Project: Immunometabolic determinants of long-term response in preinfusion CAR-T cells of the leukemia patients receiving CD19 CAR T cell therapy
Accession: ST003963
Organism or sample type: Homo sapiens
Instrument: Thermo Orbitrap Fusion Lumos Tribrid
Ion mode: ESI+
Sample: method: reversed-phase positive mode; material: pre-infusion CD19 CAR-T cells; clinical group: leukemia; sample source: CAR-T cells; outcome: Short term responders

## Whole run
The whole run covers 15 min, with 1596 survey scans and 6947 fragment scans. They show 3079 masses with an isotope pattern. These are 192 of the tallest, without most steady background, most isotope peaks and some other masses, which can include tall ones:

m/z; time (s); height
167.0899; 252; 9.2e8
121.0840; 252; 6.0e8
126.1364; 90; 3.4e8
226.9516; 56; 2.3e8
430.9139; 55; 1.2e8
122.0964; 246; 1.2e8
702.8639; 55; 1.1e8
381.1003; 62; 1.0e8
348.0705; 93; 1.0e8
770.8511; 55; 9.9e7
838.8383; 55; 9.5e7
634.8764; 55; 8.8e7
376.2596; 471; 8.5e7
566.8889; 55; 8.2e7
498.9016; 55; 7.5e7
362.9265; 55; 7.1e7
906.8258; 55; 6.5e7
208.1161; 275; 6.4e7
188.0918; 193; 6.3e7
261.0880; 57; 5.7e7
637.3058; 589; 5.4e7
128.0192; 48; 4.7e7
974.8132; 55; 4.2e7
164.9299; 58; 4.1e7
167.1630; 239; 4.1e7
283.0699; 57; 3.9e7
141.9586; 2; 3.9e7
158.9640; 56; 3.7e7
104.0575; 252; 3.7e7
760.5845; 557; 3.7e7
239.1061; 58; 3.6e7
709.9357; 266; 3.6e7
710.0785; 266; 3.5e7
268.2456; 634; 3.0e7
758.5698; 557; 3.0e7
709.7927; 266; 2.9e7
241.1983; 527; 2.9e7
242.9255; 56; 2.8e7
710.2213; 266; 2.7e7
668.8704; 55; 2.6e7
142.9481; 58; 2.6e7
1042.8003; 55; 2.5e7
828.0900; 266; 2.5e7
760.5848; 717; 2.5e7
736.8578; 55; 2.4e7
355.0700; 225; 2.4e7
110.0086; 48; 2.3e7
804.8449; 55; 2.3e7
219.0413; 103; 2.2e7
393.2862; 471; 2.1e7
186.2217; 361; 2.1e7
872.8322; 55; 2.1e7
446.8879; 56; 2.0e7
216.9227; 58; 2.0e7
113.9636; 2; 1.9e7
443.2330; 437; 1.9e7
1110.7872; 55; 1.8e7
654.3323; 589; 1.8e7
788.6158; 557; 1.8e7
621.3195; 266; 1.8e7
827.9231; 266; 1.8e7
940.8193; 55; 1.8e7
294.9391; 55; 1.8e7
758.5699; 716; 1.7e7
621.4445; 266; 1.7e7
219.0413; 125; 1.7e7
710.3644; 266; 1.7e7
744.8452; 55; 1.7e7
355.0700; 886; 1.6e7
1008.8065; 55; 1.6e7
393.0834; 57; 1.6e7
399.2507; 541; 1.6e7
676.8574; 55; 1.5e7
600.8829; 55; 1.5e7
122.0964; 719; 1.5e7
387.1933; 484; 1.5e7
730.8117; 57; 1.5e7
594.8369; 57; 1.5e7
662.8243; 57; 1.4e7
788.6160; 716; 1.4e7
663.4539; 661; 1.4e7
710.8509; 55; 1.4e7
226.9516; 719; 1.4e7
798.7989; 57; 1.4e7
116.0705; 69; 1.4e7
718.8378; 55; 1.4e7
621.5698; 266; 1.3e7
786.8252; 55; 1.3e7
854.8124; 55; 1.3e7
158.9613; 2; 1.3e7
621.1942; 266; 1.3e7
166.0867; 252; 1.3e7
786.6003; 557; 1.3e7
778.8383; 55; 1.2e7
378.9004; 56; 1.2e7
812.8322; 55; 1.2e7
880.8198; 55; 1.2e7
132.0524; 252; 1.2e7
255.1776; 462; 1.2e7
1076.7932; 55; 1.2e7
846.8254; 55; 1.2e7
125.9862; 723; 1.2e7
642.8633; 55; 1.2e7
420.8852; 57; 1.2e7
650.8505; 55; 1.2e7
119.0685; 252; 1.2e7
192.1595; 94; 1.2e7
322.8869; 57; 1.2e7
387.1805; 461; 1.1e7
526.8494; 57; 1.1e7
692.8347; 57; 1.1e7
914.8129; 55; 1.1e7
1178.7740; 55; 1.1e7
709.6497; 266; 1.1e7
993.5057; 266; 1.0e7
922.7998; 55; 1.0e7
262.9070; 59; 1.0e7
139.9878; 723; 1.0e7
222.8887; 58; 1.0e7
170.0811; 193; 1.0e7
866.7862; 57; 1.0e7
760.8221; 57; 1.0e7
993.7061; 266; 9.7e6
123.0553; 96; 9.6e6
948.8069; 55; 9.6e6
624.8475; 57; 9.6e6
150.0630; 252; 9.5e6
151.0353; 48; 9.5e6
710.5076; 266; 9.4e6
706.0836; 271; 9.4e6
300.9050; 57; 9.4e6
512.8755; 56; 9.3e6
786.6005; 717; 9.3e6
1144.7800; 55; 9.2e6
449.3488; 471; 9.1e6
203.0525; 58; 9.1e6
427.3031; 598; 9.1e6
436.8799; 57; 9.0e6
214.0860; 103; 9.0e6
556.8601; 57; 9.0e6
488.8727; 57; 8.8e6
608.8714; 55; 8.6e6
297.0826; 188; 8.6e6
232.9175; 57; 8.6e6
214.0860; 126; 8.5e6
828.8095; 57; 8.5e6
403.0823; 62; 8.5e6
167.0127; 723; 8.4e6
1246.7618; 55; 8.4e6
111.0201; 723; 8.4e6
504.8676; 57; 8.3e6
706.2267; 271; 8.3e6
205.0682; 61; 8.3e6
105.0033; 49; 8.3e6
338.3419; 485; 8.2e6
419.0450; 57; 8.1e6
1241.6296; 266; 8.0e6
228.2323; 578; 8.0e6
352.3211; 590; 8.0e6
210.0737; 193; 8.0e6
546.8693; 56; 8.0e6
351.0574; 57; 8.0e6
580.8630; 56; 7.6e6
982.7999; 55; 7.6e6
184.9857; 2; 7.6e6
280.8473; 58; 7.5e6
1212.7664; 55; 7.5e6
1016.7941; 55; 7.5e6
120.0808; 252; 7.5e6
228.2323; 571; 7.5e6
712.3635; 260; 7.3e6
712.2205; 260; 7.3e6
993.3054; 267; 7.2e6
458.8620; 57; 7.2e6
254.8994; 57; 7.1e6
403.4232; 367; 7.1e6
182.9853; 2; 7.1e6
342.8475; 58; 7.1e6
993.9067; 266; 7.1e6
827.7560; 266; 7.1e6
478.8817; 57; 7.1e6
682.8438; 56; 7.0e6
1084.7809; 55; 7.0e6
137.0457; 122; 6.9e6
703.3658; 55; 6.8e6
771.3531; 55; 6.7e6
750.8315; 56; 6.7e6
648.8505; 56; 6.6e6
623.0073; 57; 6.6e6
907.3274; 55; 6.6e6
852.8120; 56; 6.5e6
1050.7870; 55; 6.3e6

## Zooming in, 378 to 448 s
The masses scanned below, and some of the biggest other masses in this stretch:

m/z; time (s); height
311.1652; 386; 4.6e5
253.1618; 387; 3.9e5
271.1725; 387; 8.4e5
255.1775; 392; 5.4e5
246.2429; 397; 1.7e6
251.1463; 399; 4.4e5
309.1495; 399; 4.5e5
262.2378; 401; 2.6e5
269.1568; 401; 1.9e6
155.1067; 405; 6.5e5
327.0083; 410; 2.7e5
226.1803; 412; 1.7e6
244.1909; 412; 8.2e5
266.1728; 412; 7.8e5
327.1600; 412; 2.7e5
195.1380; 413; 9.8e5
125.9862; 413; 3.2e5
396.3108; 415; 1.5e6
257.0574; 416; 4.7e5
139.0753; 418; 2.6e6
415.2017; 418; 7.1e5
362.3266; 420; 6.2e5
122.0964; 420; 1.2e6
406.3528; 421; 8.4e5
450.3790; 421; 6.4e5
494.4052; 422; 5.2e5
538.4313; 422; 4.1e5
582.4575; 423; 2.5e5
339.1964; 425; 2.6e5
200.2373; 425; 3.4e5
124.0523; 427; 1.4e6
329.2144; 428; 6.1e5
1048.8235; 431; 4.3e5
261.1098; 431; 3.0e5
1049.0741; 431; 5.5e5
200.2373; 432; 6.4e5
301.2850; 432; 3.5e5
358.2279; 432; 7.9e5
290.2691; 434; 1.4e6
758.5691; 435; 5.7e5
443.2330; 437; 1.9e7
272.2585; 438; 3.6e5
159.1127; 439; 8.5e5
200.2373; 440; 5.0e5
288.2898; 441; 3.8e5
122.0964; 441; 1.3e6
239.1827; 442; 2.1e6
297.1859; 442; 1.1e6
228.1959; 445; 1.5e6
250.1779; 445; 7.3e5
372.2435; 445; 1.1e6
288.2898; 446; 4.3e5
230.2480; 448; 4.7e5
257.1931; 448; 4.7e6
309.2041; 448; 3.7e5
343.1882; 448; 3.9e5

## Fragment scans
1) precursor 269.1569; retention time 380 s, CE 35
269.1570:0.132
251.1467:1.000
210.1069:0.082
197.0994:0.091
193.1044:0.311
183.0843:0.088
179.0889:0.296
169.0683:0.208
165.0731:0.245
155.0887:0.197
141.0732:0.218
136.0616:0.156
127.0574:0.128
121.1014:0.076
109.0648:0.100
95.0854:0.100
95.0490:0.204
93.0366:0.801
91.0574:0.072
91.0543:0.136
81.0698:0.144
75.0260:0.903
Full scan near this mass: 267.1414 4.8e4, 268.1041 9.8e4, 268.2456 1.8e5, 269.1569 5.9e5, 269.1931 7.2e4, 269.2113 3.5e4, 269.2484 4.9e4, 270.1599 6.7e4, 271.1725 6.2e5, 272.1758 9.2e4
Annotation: Level 4: C15H25O2S+.
Fragment ions: 75.0260 C3H7S+ | 81.0698 C6H9+ | 91.0543 C7H7+ | 91.0574 C4H11S+ | 93.0366 C3H9OS+ | 95.0490 C6H7O+ | 95.0854 C7H11+ | 109.0648 C7H9O+ | 121.1014 C9H13+ | 127.0574 C7H11S+ | 141.0732 C8H13S+ | 155.0887 C9H15S+ | 165.0731 C10H13S+ | 169.0683 C9H13OS+ | 179.0889 C11H15S+ | 183.0843 C10H15OS+ | 193.1044 C12H17S+ | 197.0994 C11H17OS+ | 251.1467 C15H23OS+ | 269.1570 precursor

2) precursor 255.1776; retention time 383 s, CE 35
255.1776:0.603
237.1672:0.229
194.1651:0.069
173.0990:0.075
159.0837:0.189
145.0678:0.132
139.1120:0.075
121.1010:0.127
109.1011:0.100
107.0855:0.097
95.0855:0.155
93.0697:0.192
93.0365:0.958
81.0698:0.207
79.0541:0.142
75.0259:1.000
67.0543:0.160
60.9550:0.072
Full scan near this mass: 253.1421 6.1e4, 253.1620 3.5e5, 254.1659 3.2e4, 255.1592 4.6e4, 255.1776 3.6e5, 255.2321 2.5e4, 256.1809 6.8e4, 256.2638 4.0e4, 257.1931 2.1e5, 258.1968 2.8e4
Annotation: Formula only (level 4): ion C15H27OS+; adduct uncertain.
Fragment ions: 67.0543 C5H7+ | 75.0259 C3H7S+ | 79.0541 C6H7+ | 81.0698 C6H9+ | 93.0365 C3H9OS+ | 93.0697 C7H9+ | 95.0855 C7H11+ | 107.0855 C8H11+ | 109.1011 C8H13+ | 121.1010 C9H13+ | 139.1120 C9H15O+ | 145.0678 C7H13OS+ | 159.0837 C8H15OS+ | 173.0990 C9H17OS+ | 237.1672 C15H25S+ | 255.1776 precursor

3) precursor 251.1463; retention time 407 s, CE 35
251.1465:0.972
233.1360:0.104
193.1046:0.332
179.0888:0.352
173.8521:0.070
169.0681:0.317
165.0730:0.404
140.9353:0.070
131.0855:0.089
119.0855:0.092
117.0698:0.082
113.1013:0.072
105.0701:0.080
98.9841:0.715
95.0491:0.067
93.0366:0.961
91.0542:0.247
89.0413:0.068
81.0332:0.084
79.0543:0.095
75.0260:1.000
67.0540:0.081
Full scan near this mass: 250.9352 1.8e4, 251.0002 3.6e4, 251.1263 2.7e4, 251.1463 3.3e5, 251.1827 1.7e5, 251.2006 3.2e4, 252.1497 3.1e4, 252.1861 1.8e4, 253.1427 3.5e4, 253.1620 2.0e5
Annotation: This mass peaks at the same time as that of scan 1, which has this ion among its fragments, so it may be a piece formed before the scan. Going by this scan only: Precursor loses H2O to 233.1360. Low-mass fragments fit 131.0855 C10H11+, 119.0855 C9H11+, 117.0698 C9H9+, 105.0701 C8H9+, 95.0491 C6H7O+, 91.0542 C7H7+, 81.0332 C5H5O+, 79.0543 C6H7+, 67.0540 C5H7+. Possible markers: 91.0542 (benzyl or tropylium).

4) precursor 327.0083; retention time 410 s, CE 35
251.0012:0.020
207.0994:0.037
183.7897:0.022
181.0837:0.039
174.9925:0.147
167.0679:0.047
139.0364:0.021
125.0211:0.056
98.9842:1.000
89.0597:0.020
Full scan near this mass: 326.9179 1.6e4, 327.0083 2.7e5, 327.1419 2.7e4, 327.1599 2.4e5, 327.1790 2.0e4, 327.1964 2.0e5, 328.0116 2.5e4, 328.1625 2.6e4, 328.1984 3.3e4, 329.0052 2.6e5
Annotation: Best ion formula, uncertain: C9H19Cl3O4P+. The spectrum may be mixed.

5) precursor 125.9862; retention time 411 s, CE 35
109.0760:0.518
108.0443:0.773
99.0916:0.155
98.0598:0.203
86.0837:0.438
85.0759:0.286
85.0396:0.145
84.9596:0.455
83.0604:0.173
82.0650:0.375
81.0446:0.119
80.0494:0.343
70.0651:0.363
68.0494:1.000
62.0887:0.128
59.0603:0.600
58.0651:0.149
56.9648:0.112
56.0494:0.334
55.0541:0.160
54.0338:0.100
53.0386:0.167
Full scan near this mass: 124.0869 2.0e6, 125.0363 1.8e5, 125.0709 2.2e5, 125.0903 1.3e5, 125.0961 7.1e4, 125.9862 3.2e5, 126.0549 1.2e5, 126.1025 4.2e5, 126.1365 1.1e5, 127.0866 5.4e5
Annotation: Unknown. The spectrum may be mixed.

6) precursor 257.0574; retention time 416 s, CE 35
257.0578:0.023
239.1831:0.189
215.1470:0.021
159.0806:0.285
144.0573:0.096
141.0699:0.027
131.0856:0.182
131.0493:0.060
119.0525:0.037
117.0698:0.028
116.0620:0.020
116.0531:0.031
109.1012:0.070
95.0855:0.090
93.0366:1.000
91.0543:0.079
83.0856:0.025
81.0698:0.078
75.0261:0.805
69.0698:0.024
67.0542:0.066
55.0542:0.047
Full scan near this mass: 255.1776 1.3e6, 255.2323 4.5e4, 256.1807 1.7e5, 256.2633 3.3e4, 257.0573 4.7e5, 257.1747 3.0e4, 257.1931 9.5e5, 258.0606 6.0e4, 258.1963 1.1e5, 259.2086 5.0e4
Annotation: Low-mass fragments fit 131.0856 C10H11+, 109.1012 C8H13+, 95.0855 C7H11+, 91.0543 C7H7+, 81.0698 C6H9+, 67.0542 C5H7+. The spectrum may be mixed.

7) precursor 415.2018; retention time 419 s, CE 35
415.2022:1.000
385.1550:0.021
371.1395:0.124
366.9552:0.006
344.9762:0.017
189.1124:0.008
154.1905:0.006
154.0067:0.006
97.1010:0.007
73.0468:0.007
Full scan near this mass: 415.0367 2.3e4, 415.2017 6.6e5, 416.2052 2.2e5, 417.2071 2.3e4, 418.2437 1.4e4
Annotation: Composition C26H27N2O3+; not identified further. Confidence 0.99.
Fragment ions: 97.1010 C7H13+ | 371.1395 C23H19N2O3+ | 385.1550 C24H21N2O3+ | 415.2022 precursor

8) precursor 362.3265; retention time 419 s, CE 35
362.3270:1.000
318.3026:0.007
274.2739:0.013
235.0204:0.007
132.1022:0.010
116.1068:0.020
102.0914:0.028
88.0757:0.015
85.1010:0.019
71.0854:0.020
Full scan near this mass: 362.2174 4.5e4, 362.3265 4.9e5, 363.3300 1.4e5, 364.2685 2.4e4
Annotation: Best ion formula, uncertain: C20H44NO4+. Confidence 0.87.
Fragment ions: 71.0854 C5H11+ | 85.1010 C6H13+ | 88.0757 C4H10NO+ | 102.0914 C5H12NO+ | 116.1068 C6H14NO+ | 132.1022 C6H14NO2+ | 274.2739 C16H36NO2+ | 362.3270 precursor

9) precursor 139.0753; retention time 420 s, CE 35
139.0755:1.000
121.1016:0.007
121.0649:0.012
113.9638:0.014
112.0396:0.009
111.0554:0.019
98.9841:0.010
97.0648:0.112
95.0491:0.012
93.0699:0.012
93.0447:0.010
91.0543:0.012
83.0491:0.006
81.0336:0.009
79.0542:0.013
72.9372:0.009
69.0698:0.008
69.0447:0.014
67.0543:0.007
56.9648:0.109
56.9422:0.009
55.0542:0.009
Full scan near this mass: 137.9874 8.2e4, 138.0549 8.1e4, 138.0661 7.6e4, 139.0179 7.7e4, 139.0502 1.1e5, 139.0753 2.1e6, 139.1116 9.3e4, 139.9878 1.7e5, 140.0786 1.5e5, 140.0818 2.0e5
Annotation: Best ion formula, uncertain: C8H11O2+. Confidence 0.71.
Structure candidates for C8H10O2 [M+H]+, most likely first: 3-Acetyl-2,5-dimethylfuran, CC(=O)c1cc(C)oc1C (0.20) | 1-(5-methylfuran-2-yl)propan-2-one, CC(=O)Cc1ccc(C)o1 (0.05) | 2-Acetyl-3,5-dimethylfuran, CC(=O)c1oc(C)cc1C (0.03) | other (0.72)
Fragment ions: 55.0542 C4H7+ | 67.0543 C5H7+ | 69.0698 C5H9+ | 79.0542 C6H7+ | 81.0336 C5H5O+ | 83.0491 C5H7O+ | 91.0543 C7H7+ | 93.0699 C7H9+ | 95.0491 C6H7O+ | 97.0648 C6H9O+ | 121.0649 C8H9O+ | 139.0755 precursor

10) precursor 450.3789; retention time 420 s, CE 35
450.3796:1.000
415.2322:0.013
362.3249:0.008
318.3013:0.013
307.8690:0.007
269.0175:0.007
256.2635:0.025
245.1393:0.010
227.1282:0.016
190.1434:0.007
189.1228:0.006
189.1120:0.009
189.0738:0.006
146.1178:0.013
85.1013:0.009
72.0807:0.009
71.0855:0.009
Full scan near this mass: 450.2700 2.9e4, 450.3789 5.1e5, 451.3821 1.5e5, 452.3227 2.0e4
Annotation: Low-mass fragments fit 146.1178 C7H16NO2+, 85.1013 C6H13+, 72.0807 C4H10N+, 71.0855 C5H11+.

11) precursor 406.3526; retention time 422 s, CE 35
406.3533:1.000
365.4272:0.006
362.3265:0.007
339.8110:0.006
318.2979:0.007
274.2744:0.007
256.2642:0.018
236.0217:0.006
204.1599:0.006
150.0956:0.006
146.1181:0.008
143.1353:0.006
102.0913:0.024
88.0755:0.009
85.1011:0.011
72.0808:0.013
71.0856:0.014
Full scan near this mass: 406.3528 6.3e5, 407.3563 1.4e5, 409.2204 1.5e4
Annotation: Best ion formula, uncertain: C22H48NO5+. Confidence 0.80.
Fragment ions: 71.0856 C5H11+ | 72.0808 C4H10N+ | 85.1011 C6H13+ | 88.0755 C4H10NO+ | 102.0913 C5H12NO+ | 146.1181 C7H16NO2+ | 204.1599 C10H22NO3+ | 256.2642 C16H34NO+ | 274.2744 C16H36NO2+ | 362.3265 C20H44NO4+ | 406.3533 precursor

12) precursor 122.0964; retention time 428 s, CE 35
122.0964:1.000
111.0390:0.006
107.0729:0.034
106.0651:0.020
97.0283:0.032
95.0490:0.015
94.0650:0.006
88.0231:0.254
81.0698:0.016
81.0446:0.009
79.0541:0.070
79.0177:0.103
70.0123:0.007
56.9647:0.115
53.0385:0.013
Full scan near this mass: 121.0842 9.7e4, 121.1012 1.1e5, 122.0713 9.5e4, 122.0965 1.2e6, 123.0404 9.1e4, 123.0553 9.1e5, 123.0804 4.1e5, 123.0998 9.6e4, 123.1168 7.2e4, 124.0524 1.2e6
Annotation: Likely formula C8H11N ([M+H]+, ion C8H12N+).

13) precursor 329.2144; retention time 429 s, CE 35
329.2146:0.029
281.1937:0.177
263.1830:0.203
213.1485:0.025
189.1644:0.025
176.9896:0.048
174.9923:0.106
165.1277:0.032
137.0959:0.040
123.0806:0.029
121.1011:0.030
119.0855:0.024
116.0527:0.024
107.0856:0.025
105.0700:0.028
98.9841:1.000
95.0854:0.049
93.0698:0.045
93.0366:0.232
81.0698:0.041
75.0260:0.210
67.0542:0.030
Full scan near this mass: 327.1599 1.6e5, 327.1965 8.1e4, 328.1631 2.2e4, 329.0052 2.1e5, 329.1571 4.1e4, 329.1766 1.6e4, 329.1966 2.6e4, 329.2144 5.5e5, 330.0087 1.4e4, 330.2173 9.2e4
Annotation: Best ion formula, uncertain: C18H33O3S+. The call may need more than this one scan. Some main peaks are unassigned, so the spectrum may be mixed.

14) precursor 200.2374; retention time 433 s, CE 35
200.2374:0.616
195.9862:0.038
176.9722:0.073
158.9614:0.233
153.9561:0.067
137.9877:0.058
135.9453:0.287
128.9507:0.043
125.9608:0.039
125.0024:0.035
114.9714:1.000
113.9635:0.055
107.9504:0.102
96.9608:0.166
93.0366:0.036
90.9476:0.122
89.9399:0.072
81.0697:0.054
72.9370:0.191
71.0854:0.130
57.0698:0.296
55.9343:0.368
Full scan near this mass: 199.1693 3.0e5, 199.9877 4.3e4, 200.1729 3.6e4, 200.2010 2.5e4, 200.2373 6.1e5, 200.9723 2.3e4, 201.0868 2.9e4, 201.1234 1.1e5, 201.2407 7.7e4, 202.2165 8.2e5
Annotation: Best ion formula, uncertain: C13H30N+. The call may need more than this one scan. Some main peaks are unassigned, so the spectrum may be mixed.

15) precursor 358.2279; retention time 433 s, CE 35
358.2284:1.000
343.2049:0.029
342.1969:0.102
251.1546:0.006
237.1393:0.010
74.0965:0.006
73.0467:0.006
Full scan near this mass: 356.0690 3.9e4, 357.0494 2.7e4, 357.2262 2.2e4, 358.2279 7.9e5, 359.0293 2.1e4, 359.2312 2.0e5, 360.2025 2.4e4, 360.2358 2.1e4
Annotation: Composition C24H28N3+; not identified further. Confidence 1.00.
Fragment ions: 74.0965 C4H12N+ | 237.1393 C16H17N2+ | 251.1546 C17H19N2+ | 342.1969 C23H24N3+ | 343.2049 C23H25N3+• | 358.2284 precursor

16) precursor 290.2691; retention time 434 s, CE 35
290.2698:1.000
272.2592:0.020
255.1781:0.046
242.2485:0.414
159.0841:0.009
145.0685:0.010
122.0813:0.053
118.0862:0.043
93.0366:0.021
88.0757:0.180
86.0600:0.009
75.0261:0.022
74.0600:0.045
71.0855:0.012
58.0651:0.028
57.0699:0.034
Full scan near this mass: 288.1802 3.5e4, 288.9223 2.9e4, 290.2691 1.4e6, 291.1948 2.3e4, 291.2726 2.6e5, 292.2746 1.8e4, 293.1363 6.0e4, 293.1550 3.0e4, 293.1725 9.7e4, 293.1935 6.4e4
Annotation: Composition C16H36NO3+; not identified further. Confidence 0.99. Class: Organonitrogen compounds.
Fragment ions: 57.0699 C4H9+ | 58.0651 C3H8N+ | 74.0600 C3H8NO+ | 88.0757 C4H10NO+ | 118.0862 C5H12NO2+ | 122.0813 C4H12NO3+ | 242.2485 C15H32NO+ | 272.2592 C16H34NO2+ | 290.2698 precursor

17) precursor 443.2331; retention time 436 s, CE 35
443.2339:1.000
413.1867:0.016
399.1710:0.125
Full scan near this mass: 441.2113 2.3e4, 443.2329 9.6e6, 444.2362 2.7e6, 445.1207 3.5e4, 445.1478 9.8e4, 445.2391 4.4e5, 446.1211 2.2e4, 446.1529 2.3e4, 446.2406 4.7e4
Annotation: Composition C28H31N2O3+; not identified further. Confidence 1.00.
Fragment ions: 399.1710 C25H23N2O3+ | 413.1867 C26H25N2O3+ | 443.2339 precursor

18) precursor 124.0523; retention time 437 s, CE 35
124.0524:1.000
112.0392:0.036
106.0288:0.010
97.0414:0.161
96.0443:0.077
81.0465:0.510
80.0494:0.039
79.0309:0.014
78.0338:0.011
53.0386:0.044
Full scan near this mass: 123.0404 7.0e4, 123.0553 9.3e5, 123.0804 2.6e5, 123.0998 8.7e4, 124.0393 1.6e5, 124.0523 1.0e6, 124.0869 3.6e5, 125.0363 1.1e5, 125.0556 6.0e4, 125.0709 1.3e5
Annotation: Precursor loses HCN to 97.0414, HNCO to 81.0465. Low-mass fragments fit 96.0443 C5H6NO+, 80.0494 C5H6N+, 53.0386 C4H5+. Ranked ion formulas (unconfirmed): C3H11NO2P+ 0.14.

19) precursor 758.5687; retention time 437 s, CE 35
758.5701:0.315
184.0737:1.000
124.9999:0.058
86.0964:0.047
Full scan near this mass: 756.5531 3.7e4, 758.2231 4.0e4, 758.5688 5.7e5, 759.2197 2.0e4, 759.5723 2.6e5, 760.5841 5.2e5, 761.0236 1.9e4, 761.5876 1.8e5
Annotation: Likely formula C42H80NO8P ([M+H]+, ion C42H81NO8P+). Confidence 0.91. Class: Glycerophospholipids.
Fragment ions: 86.0964 C5H12N+ | 124.9999 C2H6O4P+ | 184.0737 C5H15NO4P+ | 758.5701 precursor

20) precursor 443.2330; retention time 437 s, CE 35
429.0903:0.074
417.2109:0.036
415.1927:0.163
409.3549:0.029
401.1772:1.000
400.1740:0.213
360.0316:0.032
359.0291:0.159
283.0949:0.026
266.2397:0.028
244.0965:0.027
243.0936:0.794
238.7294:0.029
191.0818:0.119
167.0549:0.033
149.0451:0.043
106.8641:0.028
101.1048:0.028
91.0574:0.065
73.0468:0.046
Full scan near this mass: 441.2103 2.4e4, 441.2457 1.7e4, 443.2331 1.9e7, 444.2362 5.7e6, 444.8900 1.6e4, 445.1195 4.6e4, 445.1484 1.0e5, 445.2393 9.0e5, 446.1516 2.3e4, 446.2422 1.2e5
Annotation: Composition C28H31N2O3+; not identified further. A better scan would help confirm this. Some main peaks are unassigned, so the spectrum may be mixed.

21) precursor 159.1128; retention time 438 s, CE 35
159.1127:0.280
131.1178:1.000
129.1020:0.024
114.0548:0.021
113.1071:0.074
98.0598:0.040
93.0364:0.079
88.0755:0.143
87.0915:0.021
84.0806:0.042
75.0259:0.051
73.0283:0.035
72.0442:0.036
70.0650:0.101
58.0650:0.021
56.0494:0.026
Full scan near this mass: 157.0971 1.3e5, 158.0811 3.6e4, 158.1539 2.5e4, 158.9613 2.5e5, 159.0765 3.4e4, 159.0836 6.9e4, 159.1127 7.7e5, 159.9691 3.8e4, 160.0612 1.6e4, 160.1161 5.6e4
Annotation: Likely 4-(2-hydroxyethyl)piperazine-1-carbaldehyde, O=CN1CCN(CCO)CC1 (C7H14N2O2, [M+H]+). Confidence 0.73.
Structure candidates for C7H14N2O2 [M+H]+, most likely first: 4-(2-hydroxyethyl)piperazine-1-carbaldehyde, O=CN1CCN(CCO)CC1 (0.73) | 1-(2-hydroxyethyl)-3-methylpiperazin-2-one, CC1NCCN(CCO)C1=O (0.03) | other (0.24)
Fragment ions: 70.0650 C4H8N+ | 84.0806 C5H10N+ | 88.0755 C4H10NO+ | 98.0598 C5H8NO+ | 113.1071 C6H13N2+ | 131.1178 C6H15N2O+ | 159.1127 precursor

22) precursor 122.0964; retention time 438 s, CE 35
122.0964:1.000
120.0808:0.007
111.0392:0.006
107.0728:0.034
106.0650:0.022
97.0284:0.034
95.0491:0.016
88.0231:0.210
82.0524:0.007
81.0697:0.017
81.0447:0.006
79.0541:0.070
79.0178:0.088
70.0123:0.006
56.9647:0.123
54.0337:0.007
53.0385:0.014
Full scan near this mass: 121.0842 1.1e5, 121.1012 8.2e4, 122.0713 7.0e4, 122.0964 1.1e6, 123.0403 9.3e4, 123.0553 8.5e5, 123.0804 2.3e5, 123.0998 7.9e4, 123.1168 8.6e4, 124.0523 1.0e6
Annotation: Likely formula C8H11N ([M+H]+, ion C8H12N+).

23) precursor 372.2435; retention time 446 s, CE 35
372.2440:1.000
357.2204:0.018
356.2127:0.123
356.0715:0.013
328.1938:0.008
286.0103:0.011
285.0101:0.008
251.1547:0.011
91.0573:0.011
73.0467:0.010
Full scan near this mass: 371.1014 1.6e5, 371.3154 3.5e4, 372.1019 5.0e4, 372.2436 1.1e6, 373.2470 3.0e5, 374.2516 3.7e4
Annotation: Tentatively Gentian violet cation, CN(C)c1ccc(C(=C2C=CC(=[N+](C)C)C=C2)c2ccc(N(C)C)cc2)cc1 (C25H30N3, [M]+). Confidence 0.67.
Structure candidates, most likely first: Gentian violet cation, CN(C)c1ccc(C(=C2C=CC(=[N+](C)C)C=C2)c2ccc(N(C)C)cc2)cc1 as [M]+ (0.67) | CN(C)c1ccc(C2(c3ccc(N(C)C)cc3)c3ccc(N(C)C)cc32)cc1 as [M+H]+ (0.04) | other (0.29)
Fragment ions: 251.1547 C17H19N2+ | 356.2127 C24H26N3+ | 357.2204 C24H27N3+• | 372.2440 precursor

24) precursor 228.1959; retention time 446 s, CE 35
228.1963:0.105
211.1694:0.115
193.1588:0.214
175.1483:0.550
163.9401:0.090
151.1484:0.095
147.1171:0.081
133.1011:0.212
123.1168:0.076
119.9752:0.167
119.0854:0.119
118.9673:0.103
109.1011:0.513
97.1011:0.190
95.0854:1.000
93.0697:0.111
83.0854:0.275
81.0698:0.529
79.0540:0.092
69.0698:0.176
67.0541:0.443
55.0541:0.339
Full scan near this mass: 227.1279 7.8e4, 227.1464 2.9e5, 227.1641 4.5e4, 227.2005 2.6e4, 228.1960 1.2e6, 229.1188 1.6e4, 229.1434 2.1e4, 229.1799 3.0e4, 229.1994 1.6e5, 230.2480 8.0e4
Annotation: Composition C13H26NO2+; not identified further. Confidence 1.00.
Fragment ions: 55.0541 C4H7+ | 67.0541 C5H7+ | 69.0698 C5H9+ | 79.0540 C6H7+ | 81.0698 C6H9+ | 83.0854 C6H11+ | 93.0697 C7H9+ | 95.0854 C7H11+ | 97.1011 C7H13+ | 109.1011 C8H13+ | 119.0854 C9H11+ | 123.1168 C9H15+ | 133.1011 C10H13+ | 147.1171 C11H15+ | 151.1484 C11H19+ | 175.1483 C13H19+ | 193.1588 C13H21O+ | 211.1694 C13H23O2+ | 228.1963 precursor

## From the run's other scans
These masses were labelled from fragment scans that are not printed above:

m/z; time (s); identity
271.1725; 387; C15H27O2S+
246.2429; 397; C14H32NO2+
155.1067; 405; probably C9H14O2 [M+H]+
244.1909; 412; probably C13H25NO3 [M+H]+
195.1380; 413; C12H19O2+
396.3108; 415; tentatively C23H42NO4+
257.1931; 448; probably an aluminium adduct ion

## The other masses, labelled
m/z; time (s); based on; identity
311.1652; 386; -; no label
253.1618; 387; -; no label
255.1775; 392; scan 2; C15H27OS+
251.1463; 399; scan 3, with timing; probably an in-source fragment of the molecule that gives 269.1568 (C15H25O2S+)
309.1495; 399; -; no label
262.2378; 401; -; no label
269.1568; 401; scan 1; C15H25O2S+
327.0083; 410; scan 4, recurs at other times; tentatively C9H19Cl3O4P+ (the spectrum may be mixed) (perhaps background, or a peak's tail)
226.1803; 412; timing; probably [M+H-H2O]+ of the molecule that gives 244.1909 (C13H25NO3)
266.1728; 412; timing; probably [M+Na]+ of the molecule that gives 244.1909 (C13H25NO3)
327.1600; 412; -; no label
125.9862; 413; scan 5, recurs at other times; no label (perhaps background, or a peak's tail)
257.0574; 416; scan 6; no label
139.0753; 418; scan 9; tentatively C8H11O2+
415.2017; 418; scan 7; C26H27N2O3+
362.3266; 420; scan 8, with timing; C20H44NO4+, probably an in-source fragment of the molecule that gives 406.3528 (tentatively C22H48NO5+)
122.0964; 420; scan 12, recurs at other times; probably C8H11N [M+H]+ (perhaps background, or a peak's tail)
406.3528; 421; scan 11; tentatively C22H48NO5+
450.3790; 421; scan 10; no label
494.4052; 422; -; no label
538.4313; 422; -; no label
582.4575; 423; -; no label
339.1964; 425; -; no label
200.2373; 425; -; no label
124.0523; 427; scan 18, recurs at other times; no label (perhaps background, or a peak's tail)
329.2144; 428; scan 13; tentatively C18H33O3S+ (the spectrum may be mixed)
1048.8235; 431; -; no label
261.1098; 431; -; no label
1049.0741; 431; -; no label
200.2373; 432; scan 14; tentatively C13H30N+ (the spectrum may be mixed)
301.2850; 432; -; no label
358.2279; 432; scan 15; C24H28N3+
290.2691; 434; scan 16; C16H36NO3+
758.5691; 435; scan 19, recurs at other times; probably C42H80NO8P [M+H]+ (perhaps background, or a peak's tail)
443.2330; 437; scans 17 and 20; C28H31N2O3+
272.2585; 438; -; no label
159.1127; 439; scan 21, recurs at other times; likely 4-(2-hydroxyethyl)piperazine-1-carbaldehyde, C7H14N2O2 [M+H]+, usually a lab contaminant (perhaps background, or a peak's tail)
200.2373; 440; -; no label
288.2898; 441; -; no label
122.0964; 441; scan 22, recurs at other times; probably C8H11N [M+H]+ (perhaps background, or a peak's tail)
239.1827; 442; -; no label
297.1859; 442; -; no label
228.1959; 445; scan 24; C13H26NO2+
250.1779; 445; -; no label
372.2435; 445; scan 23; tentatively Gentian violet cation, C25H30N3 [M]+, usually a lab contaminant
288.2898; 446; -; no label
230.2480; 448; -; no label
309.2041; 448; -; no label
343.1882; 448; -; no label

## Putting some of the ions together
- At 412 s, 3 masses probably come from one molecule, C13H25NO3: 244.1909 [M+H]+, 266.1728 [M+Na]+ and 226.1803 [M+H-H2O]+.